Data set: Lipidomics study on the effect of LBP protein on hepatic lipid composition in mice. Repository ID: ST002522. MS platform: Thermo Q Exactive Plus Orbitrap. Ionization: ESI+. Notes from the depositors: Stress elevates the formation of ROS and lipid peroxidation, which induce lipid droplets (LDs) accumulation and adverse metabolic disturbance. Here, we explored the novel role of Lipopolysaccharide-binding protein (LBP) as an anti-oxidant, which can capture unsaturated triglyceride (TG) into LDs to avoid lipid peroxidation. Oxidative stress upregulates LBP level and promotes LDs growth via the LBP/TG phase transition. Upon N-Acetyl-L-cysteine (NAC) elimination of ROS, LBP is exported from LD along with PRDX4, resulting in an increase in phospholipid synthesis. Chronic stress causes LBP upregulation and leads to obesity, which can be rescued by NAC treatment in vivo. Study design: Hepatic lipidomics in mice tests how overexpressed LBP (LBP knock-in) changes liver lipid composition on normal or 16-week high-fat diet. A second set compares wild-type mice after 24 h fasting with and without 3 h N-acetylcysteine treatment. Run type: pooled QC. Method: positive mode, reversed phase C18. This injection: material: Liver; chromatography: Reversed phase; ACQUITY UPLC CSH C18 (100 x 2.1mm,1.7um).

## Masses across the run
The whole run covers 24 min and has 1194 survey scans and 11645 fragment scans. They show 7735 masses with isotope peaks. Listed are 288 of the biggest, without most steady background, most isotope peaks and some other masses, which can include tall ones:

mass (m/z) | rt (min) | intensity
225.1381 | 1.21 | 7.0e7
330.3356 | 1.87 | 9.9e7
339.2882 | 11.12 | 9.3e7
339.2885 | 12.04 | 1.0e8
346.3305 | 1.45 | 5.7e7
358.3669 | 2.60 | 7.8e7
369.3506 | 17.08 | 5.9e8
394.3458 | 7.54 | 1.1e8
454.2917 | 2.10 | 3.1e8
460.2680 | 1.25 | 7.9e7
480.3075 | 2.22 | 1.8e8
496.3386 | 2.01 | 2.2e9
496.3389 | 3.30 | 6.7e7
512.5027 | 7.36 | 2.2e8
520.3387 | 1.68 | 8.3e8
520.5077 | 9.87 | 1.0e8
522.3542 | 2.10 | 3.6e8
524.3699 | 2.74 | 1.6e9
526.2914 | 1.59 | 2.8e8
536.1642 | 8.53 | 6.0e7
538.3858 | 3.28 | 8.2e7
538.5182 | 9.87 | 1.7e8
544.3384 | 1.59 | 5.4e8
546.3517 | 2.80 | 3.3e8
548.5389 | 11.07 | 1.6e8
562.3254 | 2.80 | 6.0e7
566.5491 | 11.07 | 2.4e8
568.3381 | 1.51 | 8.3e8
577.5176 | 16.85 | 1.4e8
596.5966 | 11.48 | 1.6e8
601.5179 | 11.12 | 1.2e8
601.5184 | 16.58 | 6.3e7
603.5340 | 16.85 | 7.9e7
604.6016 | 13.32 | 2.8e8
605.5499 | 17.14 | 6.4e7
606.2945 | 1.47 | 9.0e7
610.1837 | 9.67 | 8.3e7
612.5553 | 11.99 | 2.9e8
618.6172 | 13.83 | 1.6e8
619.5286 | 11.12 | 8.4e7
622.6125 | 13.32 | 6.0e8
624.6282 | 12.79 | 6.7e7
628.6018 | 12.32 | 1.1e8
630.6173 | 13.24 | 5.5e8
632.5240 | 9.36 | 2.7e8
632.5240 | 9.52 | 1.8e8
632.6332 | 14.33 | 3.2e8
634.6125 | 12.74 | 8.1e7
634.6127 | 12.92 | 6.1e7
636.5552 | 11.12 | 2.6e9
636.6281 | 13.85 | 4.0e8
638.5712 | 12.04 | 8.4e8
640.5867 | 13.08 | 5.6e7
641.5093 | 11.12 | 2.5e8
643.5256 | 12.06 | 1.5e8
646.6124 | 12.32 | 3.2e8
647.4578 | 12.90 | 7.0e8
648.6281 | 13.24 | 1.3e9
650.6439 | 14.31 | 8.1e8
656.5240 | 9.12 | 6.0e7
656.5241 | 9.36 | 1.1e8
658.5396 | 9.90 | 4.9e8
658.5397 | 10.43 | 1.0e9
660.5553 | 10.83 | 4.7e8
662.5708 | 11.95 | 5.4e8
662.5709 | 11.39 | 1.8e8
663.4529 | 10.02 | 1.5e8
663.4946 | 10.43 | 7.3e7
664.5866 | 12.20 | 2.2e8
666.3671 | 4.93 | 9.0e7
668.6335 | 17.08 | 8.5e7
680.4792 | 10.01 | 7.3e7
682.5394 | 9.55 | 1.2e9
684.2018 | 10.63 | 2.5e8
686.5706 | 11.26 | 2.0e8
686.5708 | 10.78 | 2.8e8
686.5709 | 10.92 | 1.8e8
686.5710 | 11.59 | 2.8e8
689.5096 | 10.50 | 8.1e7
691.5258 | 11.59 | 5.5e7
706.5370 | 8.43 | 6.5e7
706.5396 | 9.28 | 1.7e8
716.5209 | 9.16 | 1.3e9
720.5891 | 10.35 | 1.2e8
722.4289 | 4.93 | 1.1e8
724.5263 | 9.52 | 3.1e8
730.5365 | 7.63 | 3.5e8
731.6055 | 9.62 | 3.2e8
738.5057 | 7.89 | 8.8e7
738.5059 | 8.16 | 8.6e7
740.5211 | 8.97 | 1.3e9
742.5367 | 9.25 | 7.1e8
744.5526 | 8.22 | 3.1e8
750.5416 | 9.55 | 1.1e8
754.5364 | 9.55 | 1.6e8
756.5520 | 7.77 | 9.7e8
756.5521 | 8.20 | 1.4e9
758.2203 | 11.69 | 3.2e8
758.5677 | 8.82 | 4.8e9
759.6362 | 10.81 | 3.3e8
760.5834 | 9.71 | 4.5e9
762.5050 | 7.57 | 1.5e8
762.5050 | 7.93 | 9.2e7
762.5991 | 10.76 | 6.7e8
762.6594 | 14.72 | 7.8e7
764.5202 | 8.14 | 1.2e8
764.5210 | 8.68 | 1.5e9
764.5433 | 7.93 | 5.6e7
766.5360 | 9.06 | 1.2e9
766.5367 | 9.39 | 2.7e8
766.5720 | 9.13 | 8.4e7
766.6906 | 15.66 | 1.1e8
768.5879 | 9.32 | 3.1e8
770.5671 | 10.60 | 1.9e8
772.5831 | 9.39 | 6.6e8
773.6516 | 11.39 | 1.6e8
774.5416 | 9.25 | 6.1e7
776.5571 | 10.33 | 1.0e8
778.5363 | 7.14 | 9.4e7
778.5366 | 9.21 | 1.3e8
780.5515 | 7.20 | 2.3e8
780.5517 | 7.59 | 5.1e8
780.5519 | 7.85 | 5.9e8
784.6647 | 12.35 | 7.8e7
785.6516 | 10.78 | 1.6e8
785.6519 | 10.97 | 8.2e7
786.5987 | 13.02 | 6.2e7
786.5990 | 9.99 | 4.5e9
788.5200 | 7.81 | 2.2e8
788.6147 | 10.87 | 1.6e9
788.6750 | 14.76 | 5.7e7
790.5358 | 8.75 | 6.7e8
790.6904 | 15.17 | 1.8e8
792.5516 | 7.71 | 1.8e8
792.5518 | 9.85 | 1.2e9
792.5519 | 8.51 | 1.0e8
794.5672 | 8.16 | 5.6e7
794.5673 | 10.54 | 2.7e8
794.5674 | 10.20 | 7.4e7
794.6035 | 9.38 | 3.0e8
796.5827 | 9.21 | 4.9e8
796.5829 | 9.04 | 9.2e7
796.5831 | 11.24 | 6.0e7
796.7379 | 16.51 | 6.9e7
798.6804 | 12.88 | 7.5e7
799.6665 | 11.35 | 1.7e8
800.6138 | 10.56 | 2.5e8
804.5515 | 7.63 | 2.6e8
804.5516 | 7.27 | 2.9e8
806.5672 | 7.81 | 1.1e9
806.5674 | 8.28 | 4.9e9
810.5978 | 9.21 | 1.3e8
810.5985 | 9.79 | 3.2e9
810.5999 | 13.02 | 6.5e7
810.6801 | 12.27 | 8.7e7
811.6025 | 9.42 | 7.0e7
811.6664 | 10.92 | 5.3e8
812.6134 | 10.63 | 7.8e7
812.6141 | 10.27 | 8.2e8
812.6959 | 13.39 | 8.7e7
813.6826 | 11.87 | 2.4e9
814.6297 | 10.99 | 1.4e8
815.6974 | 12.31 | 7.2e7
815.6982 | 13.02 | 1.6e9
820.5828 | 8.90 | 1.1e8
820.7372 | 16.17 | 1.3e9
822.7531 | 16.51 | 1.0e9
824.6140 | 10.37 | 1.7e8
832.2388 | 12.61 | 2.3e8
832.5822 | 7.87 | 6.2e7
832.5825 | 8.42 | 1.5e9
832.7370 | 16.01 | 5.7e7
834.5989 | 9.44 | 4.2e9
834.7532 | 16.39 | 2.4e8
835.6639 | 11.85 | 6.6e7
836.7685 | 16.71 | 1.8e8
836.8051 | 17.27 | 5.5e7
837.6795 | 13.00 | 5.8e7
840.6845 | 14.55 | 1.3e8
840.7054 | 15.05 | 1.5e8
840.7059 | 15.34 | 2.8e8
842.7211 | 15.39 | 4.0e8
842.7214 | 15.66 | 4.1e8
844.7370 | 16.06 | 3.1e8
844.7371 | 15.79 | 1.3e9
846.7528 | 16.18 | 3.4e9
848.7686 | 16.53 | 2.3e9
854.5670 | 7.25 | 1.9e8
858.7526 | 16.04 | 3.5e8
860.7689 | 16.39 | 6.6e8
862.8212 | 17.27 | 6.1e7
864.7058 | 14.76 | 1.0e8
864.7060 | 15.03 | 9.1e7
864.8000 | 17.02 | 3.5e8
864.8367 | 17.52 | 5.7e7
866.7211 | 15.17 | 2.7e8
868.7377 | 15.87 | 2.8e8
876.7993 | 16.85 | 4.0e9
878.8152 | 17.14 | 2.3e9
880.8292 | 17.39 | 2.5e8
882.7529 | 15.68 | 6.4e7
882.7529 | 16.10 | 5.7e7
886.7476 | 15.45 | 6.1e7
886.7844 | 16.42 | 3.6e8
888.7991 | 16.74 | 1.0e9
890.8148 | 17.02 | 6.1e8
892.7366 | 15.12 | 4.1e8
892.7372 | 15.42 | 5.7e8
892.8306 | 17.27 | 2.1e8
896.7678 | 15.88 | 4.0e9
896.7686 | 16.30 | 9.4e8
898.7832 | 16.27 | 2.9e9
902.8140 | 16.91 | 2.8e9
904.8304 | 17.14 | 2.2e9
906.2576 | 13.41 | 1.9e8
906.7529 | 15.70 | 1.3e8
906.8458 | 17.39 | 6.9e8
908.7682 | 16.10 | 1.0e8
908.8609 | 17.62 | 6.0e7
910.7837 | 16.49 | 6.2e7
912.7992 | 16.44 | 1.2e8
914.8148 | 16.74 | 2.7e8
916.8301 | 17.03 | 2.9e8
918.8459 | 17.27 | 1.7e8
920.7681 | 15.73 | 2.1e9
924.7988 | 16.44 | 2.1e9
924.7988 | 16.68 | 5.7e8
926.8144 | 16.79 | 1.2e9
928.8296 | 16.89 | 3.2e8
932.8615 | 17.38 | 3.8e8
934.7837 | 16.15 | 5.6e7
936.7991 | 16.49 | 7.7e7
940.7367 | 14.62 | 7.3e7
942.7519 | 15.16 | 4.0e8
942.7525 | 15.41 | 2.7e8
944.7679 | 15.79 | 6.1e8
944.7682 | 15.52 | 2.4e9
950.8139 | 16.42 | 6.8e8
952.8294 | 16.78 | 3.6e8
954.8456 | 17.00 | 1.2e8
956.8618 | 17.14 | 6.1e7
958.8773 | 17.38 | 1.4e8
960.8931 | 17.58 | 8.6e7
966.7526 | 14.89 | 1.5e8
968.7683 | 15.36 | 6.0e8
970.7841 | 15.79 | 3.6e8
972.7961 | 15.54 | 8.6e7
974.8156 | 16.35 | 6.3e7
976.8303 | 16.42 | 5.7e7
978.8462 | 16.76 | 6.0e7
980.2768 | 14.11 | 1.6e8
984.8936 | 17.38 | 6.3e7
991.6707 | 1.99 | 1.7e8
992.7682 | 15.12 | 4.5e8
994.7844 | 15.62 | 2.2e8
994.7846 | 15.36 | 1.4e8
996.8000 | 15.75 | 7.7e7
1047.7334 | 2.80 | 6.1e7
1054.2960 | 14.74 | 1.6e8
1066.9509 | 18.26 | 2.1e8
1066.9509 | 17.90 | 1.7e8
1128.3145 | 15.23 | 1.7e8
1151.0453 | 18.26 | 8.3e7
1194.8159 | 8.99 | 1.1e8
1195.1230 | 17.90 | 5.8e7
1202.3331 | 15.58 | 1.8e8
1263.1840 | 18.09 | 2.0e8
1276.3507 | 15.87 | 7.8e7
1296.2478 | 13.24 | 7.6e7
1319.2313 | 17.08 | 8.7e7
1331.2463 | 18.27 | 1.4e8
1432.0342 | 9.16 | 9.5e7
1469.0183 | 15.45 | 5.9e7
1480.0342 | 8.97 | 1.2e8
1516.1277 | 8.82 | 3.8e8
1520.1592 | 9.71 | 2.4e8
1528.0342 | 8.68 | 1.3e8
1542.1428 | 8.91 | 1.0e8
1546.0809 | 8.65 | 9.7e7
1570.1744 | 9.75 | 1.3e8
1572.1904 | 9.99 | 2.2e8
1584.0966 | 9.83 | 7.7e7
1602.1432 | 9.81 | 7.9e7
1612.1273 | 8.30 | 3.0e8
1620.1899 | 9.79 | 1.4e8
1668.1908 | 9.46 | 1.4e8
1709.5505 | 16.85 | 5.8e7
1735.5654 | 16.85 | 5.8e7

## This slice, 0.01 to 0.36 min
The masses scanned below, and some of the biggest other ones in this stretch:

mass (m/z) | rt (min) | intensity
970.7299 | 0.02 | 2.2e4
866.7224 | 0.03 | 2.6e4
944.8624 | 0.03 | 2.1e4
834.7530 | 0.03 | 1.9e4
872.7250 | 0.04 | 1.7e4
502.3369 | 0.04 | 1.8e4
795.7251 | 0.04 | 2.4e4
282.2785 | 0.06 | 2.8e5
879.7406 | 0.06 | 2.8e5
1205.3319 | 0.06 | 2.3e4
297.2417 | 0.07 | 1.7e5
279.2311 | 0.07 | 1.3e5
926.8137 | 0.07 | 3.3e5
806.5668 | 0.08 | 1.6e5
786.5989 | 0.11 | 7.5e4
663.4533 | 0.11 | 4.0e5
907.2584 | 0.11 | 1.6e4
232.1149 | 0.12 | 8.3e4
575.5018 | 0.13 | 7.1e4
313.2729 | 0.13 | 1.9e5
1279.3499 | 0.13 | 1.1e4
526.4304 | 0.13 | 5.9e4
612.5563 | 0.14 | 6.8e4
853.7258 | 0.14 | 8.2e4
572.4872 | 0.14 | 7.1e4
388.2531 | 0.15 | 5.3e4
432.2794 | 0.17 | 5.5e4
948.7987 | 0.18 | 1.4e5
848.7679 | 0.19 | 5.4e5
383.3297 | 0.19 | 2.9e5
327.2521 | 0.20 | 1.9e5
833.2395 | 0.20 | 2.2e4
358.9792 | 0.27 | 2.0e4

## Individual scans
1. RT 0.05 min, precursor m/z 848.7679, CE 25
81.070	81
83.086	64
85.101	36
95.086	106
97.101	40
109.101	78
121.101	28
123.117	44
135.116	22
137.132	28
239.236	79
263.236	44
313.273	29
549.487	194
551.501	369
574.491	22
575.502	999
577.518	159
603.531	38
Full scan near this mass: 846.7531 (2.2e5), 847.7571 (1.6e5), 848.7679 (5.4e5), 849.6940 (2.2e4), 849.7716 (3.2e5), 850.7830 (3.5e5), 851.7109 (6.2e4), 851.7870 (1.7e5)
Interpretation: Lipid: TG 50:2 (C53H98O6, [M+NH4]+).
Assigned peaks: 577.518 C37H69O4+ | 549.487 C35H65O4+ | 263.236 C18H31O+ | 123.117 C9H15+ | 109.101 C8H13+ | 95.086 C7H11+ | 83.086 C6H11+ | 81.070 C6H9+

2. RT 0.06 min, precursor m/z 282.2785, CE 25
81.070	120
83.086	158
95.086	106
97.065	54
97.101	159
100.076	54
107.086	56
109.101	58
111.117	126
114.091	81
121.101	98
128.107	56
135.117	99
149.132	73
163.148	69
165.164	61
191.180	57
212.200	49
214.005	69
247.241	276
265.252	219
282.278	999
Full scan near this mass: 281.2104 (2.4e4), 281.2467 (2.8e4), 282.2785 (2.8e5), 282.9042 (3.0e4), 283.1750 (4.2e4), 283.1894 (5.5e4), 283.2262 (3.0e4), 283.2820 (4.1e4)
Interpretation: A weak lead: FA 18:1 amide, C18H35NO, [M+H]+.
Assigned peaks: 282.278 C18H36NO+ (precursor) | 265.252 C18H33O+ (loss of NH3) | 165.164 C12H21+ | 149.132 C11H17+ | 135.117 C10H15+ | 128.107 C7H14NO+ | 121.101 C9H13+ | 114.091 C6H12NO+ | 111.117 C8H15+ | 109.101 C8H13+ | 107.086 C8H11+ | 100.076 C5H10NO+ | 97.101 C7H13+ | 97.065 C6H9O+ | 95.086 C7H11+ | 83.086 C6H11+ | 81.070 C6H9+

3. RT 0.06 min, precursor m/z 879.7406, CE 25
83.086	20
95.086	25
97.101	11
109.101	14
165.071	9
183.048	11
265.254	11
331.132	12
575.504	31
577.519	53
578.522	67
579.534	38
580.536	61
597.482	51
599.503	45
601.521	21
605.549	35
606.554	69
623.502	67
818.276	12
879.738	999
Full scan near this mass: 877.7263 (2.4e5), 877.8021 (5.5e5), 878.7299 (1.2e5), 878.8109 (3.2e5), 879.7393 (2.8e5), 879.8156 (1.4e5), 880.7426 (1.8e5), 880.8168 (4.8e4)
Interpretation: Ion formula C55H100NaO6+; adduct and structure open. Likely class: Glycerolipids. A better scan would help confirm this.
Assigned peaks: 879.738 C55H100NaO6+ (precursor) | 623.502 C39H68NaO4+ | 601.521 C39H69O4+ | 265.254 C18H33O+ | 165.071 C13H9+ | 109.101 C8H13+ | 97.101 C7H13+ | 95.086 C7H11+ | 83.086 C6H11+

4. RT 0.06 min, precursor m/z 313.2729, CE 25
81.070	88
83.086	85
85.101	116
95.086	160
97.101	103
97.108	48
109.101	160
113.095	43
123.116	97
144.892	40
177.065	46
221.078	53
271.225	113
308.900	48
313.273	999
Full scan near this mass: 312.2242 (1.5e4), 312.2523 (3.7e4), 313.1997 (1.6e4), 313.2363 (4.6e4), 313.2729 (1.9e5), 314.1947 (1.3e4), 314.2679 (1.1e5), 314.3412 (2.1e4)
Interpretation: A weak lead: MG 16:0, C19H38O4, [M+H-H2O]+.
Assigned peaks: 313.273 C19H37O3+ (precursor) | 123.116 C9H15+ | 109.101 C8H13+ | 97.101 C7H13+ | 95.086 C7H11+ | 85.101 C6H13+ | 83.086 C6H11+ | 81.070 C6H9+

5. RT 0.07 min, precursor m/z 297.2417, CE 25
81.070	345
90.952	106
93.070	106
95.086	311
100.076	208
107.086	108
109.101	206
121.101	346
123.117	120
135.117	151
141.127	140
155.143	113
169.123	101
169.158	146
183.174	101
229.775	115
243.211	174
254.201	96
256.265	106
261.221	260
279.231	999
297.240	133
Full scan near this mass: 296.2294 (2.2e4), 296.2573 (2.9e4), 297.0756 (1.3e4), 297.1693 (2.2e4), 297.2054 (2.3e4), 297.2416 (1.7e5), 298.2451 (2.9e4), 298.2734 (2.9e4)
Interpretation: Ion formula C18H33O3+; adduct and structure open.
Assigned peaks: 297.240 C18H33O3+ (precursor) | 261.221 C18H29O+ (loss of 2 H2O) | 243.211 C18H27+ (loss of 3 H2O) | 183.174 C12H23O+ | 169.158 C11H21O+ | 169.123 C10H17O2+ | 155.143 C10H19O+ | 141.127 C9H17O+ | 135.117 C10H15+ | 123.117 C9H15+ | 121.101 C9H13+ | 109.101 C8H13+ | 107.086 C8H11+ | 95.086 C7H11+ | 93.070 C7H9+ | 81.070 C6H9+

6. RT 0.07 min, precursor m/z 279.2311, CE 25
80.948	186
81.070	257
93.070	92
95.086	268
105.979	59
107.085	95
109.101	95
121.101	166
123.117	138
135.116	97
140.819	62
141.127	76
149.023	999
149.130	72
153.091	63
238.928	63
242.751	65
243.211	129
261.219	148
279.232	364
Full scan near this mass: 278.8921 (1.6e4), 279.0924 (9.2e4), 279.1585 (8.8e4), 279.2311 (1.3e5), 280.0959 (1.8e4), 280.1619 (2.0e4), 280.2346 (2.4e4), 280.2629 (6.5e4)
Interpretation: Ion formula C18H31O2+; adduct and structure open. The spectrum may be mixed.

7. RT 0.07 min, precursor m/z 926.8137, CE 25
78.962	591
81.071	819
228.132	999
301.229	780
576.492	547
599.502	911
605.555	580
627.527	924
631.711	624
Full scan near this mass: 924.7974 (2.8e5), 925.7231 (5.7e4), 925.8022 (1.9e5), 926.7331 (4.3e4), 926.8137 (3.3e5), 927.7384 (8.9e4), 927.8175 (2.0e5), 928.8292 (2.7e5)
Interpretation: Tentative composition C59H108NO6+.

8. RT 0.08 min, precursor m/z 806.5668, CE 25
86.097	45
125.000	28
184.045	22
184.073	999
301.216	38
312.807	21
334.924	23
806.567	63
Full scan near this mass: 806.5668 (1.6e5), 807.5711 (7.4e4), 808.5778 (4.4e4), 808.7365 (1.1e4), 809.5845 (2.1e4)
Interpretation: phosphatidylcholine; PC 38:6; C46H80NO8P; [M+H]+.
Assigned peaks: 806.567 C46H81NO8P+ (precursor) | 184.073 C5H15NO4P+ | 86.097 C5H12N+

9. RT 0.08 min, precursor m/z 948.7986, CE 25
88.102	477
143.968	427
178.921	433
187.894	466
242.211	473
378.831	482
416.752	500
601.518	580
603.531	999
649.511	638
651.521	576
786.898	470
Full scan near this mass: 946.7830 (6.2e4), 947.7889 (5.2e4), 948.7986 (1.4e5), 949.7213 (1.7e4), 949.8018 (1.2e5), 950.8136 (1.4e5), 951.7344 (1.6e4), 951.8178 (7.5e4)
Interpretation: Ion formula C61H106NO6+; adduct and structure open.

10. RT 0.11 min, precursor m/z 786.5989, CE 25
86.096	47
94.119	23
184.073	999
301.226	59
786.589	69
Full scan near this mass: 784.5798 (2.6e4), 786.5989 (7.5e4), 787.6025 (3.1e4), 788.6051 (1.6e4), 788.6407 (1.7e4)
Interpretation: Ion formula C44H85NO8P+; adduct and structure open. Likely class: Glycerophospholipids.
Assigned peaks: 184.073 C5H15NO4P+ | 86.096 C5H12N+

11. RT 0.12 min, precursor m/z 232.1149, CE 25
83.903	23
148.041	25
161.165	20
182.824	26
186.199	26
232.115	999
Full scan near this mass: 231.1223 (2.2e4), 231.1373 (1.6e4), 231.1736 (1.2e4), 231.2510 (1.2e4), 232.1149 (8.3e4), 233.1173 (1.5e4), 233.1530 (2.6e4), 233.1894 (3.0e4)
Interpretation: Tentative composition C8H19NNaO5+. This ion alone may not settle the call.

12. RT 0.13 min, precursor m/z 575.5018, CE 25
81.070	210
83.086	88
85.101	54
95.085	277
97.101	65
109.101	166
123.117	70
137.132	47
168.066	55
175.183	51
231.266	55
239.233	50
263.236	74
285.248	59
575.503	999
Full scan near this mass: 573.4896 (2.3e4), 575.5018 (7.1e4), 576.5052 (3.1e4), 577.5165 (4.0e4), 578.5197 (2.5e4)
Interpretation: Tentative composition C37H67O4+. Likely class: Glycerolipids.
Assigned peaks: 575.503 C37H67O4+ (precursor) | 263.236 C18H31O+ | 137.132 C10H17+ | 123.117 C9H15+ | 109.101 C8H13+ | 97.101 C7H13+ | 95.085 C7H11+ | 85.101 C6H13+ | 83.086 C6H11+ | 81.070 C6H9+

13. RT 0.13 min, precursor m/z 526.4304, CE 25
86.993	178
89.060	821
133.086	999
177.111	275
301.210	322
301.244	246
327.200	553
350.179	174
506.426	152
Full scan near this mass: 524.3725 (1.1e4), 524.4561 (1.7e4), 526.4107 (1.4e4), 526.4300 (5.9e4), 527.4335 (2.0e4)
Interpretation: C27H60NO8+; most likely C27H56O8 as [M+NH4]+. No structure assigned. A better scan would help confirm this.
Candidates for C27H56O8 [M+NH4]+, with the chance of each: CCCCCCCCCCCCCOCCOCCOCCOCCOCCOCCOCCO (0.17) | CC(C)CCCCCCCCCCOCCOCCOCCOCCOCCOCCOCCO (0.03) | CCCCCCCCCCCC(C)OCCOCCOCCOCCOCCOCCOCCO (in silico) (0.03) | something else (0.77)

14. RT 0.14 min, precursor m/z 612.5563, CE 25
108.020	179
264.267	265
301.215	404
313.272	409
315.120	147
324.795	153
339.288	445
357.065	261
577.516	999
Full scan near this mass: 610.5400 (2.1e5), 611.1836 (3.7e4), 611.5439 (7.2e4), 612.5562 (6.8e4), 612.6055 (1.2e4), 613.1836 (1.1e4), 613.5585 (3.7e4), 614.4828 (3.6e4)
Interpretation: Ion formula C37H74NO5+; adduct and structure open.

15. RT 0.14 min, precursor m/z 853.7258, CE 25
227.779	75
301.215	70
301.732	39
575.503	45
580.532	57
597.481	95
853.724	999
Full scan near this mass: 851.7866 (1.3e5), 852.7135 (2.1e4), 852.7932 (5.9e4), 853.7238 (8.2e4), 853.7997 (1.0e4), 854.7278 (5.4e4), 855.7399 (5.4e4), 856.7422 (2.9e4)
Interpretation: Tentative composition C53H98NaO6+. This ion alone may not settle the call.

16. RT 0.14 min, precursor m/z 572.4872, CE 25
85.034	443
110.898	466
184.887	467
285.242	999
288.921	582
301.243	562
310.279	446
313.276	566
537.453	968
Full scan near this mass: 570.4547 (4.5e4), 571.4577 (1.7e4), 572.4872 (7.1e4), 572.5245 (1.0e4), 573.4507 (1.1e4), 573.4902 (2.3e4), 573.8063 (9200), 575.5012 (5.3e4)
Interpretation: Tentative composition C33H66NO6+. A better scan would help confirm this.

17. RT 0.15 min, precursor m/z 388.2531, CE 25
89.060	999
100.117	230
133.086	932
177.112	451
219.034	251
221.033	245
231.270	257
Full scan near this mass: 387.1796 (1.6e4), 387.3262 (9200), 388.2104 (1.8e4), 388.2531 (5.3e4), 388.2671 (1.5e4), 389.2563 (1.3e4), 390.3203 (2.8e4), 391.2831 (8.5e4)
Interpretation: Tentatively Octaethylene glycol, OCCOCCOCCOCCOCCOCCOCCOCCO (C16H34O9, [M+NH4]+). Likely class: Organooxygen compounds.
Candidates for C16H34O9 [M+NH4]+, with the chance of each: Octaethylene glycol, OCCOCCOCCOCCOCCOCCOCCOCCO (0.62) | something else (0.38)
Assigned peaks: 177.112 C8H17O4+ | 133.086 C6H13O3+ | 89.060 C4H9O2+

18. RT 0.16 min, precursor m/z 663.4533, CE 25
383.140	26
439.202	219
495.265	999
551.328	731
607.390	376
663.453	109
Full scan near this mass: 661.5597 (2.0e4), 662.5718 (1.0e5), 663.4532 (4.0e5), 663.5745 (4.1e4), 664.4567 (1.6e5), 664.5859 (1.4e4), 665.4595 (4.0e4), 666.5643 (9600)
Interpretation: Level 2: Tris(2,4-di-tert-butylphenyl)phosphate | C42H63O4P | [M+H]+ | CC(C)(C)c1cc(C(C)(C)C)ccc1OP(=O)(Oc1ccc(C(C)(C)C)cc1C(C)(C)C)Oc1ccc(C(C)(C)C)cc1C(C)(C)C. Compound class: Organic acids and derivatives / Organic phosphoric acids and derivatives.
Assigned peaks: 663.453 C42H64O4P+ (precursor) | 607.390 C38H56O4P+ (loss of C4H8) | 551.328 C34H48O4P+ | 495.265 C30H40O4P+ | 383.140 C22H24O4P+

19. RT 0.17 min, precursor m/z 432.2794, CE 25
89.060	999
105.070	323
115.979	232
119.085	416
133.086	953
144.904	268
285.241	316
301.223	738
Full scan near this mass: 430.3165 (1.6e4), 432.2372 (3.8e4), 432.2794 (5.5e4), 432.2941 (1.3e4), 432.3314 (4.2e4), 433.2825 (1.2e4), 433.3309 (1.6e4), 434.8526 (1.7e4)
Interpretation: Tentative composition C18H42NO10+. The spectrum may be mixed.
Assigned peaks: 133.086 C6H13O3+ | 119.085 C9H11+ | 105.070 C8H9+ | 89.060 C4H9O2+

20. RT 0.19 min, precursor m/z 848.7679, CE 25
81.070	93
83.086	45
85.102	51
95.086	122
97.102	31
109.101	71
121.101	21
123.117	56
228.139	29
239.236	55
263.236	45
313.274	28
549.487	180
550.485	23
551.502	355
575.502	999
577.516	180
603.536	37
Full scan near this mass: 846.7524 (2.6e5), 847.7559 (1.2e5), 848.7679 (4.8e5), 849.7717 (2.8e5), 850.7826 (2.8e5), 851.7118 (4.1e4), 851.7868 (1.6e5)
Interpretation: triacylglycerol; TG 50:2; C53H98O6; [M+NH4]+.
Assigned peaks: 575.502 C37H67O4+ | 549.487 C35H65O4+ | 263.236 C18H31O+ | 239.236 C16H31O+ | 123.117 C9H15+ | 109.101 C8H13+ | 95.086 C7H11+ | 85.102 C6H13+ | 83.086 C6H11+ | 81.070 C6H9+

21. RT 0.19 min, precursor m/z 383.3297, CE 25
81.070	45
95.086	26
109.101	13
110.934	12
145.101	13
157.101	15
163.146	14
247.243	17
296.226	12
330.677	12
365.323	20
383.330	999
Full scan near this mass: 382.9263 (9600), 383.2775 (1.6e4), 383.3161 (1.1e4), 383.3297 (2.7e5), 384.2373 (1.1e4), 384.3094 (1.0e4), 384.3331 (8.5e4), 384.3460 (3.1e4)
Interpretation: C27H43O+; most likely C27H42O as [M+H]+. No structure assigned. Likely class: Steroids and steroid derivatives.
Candidates, with the chance of each: 3,5-cholestadien-7-one, CC(C)CCCC(C)C1CCC2C3C(=O)C=C4C=CCCC4(C)C3CCC12C as [M+H]+ (0.51) | CC(C)CCCC(C)C1CCC2C3=CC=C4CC(=O)CCC4(C)C3CCC21C as [M+H]+ (0.13) | 7-Oxocholesterol, CC(C)CCCC(C)C1CCC2C3C(=O)C=C4CC(O)CCC4(C)C3CCC12C as [M+H-H2O]+ (0.04) | CC(C)CCCC(C)C1CCC2C3C(C=O)=C4C=CCCC4(C)C3CCC12C as [M+H]+ (0.04) | something else (0.28)
Assigned peaks: 383.330 C27H43O+ (precursor) | 247.243 C18H31+ | 157.101 C12H13+ | 145.101 C11H13+ | 109.101 C8H13+ | 95.086 C7H11+ | 81.070 C6H9+

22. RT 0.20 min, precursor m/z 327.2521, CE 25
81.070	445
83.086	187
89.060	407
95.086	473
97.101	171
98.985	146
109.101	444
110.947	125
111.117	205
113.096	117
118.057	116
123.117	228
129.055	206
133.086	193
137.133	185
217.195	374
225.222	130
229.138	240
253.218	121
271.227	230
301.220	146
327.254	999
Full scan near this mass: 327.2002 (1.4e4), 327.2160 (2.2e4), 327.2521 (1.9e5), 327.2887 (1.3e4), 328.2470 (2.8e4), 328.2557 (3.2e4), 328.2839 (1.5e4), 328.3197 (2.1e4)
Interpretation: Ion formula C19H35O4+; adduct and structure open.
Assigned peaks: 327.254 C19H35O4+ (precursor) | 271.227 C16H31O3+ (loss of C3H4O) | 225.222 C15H29O+ | 217.195 C16H25+ | 137.133 C10H17+ | 129.055 C6H9O3+ | 123.117 C9H15+ | 113.096 C7H13O+ | 111.117 C8H15+ | 109.101 C8H13+ | 97.101 C7H13+ | 95.086 C7H11+ | 83.086 C6H11+ | 81.070 C6H9+

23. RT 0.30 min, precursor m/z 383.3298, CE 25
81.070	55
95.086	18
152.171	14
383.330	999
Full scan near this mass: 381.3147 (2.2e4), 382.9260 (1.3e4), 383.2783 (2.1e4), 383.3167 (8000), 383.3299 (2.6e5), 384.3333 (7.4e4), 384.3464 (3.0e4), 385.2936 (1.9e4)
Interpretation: Ion formula C27H43O+; adduct and structure open. Likely class: Steroids and steroid derivatives.
Candidates, with the chance of each: 3,5-cholestadien-7-one, CC(C)CCCC(C)C1CCC2C3C(=O)C=C4C=CCCC4(C)C3CCC12C as [M+H]+ (0.36) | CC(C)CCCC(C)C1CCC2C3C(C=O)=C4C=CCCC4(C)C3CCC12C as [M+H]+ (0.15) | CC(C)CCCC(C)C1CCC2C3C(O)C4OC45CC(O)CCC5(C)C3CCC12C as [M+H-2H2O]+ (0.06) | CC(C)CCCC(C)C1CCC2C3CC=C4C(=O)C=CCC4(C)C3CCC12C as [M+H]+ (0.05) | something else (0.38)
Assigned peaks: 383.330 C27H43O+ (precursor) | 95.086 C7H11+ | 81.070 C6H9+

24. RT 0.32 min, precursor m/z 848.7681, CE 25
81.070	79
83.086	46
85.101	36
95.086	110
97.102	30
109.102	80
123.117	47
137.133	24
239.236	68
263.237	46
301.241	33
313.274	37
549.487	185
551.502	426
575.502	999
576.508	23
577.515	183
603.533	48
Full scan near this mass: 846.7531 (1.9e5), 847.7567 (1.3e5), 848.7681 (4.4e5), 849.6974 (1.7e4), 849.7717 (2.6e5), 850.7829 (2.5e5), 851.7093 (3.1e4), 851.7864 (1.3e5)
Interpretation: Lipid: TG 50:2 (C53H98O6, [M+NH4]+).
Assigned peaks: 551.502 C35H67O4+ | 549.487 C35H65O4+ | 263.237 C18H31O+ | 123.117 C9H15+ | 109.102 C8H13+ | 95.086 C7H11+ | 83.086 C6H11+ | 81.070 C6H9+

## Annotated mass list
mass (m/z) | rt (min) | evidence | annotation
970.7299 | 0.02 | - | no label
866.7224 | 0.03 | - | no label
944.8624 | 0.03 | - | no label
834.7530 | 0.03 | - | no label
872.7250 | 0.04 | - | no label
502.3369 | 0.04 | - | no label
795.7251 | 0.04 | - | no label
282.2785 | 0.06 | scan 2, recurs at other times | tentatively FA 18:1 amide, C18H35NO [M+H]+, usually a lab contaminant (perhaps background, or a peak's tail)
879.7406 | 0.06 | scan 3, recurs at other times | probably C55H100NaO6+ (perhaps background, or a peak's tail)
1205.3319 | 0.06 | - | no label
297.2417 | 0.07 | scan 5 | C18H33O3+
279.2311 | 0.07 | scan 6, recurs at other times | probably C18H31O2+ (the spectrum may be mixed) (perhaps background, or a peak's tail)
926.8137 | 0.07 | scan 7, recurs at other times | tentatively C59H108NO6+ (perhaps background, or a peak's tail)
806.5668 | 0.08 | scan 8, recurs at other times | PC 38:6, C46H80NO8P [M+H]+ (perhaps background, or a peak's tail)
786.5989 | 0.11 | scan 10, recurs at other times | C44H85NO8P+ (perhaps background, or a peak's tail)
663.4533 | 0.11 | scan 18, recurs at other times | putatively Tris(2,4-di-tert-butylphenyl)phosphate, C42H63O4P [M+H]+, usually a lab contaminant (perhaps background, or a peak's tail)
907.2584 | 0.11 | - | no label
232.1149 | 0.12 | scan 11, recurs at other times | tentatively C8H19NNaO5+ (perhaps background, or a peak's tail)
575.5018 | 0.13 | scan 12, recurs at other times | tentatively C37H67O4+ (perhaps background, or a peak's tail)
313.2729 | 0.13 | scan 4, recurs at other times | tentatively MG 16:0, C19H38O4 [M+H-H2O]+ (perhaps background, or a peak's tail)
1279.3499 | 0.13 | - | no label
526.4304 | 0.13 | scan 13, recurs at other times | probably C27H56O8 [M+NH4]+ (perhaps background, or a peak's tail)
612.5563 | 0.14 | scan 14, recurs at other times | probably C37H74NO5+ (perhaps background, or a peak's tail)
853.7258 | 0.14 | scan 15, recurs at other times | tentatively C53H98NaO6+ (perhaps background, or a peak's tail)
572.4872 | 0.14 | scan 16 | tentatively C33H66NO6+
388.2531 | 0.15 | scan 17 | tentatively Octaethylene glycol, C16H34O9 [M+NH4]+, usually a lab contaminant
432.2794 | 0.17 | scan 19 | tentatively C18H42NO10+ (the spectrum may be mixed)
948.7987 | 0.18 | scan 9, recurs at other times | probably C61H106NO6+ (perhaps background, or a peak's tail)
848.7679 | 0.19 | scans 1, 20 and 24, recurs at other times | TG 50:2, C53H98O6 [M+NH4]+ (perhaps background, or a peak's tail)
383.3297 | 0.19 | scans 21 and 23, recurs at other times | probably C27H42O [M+H]+ (perhaps background, or a peak's tail)
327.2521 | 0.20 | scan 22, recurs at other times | C19H35O4+ (perhaps background, or a peak's tail)
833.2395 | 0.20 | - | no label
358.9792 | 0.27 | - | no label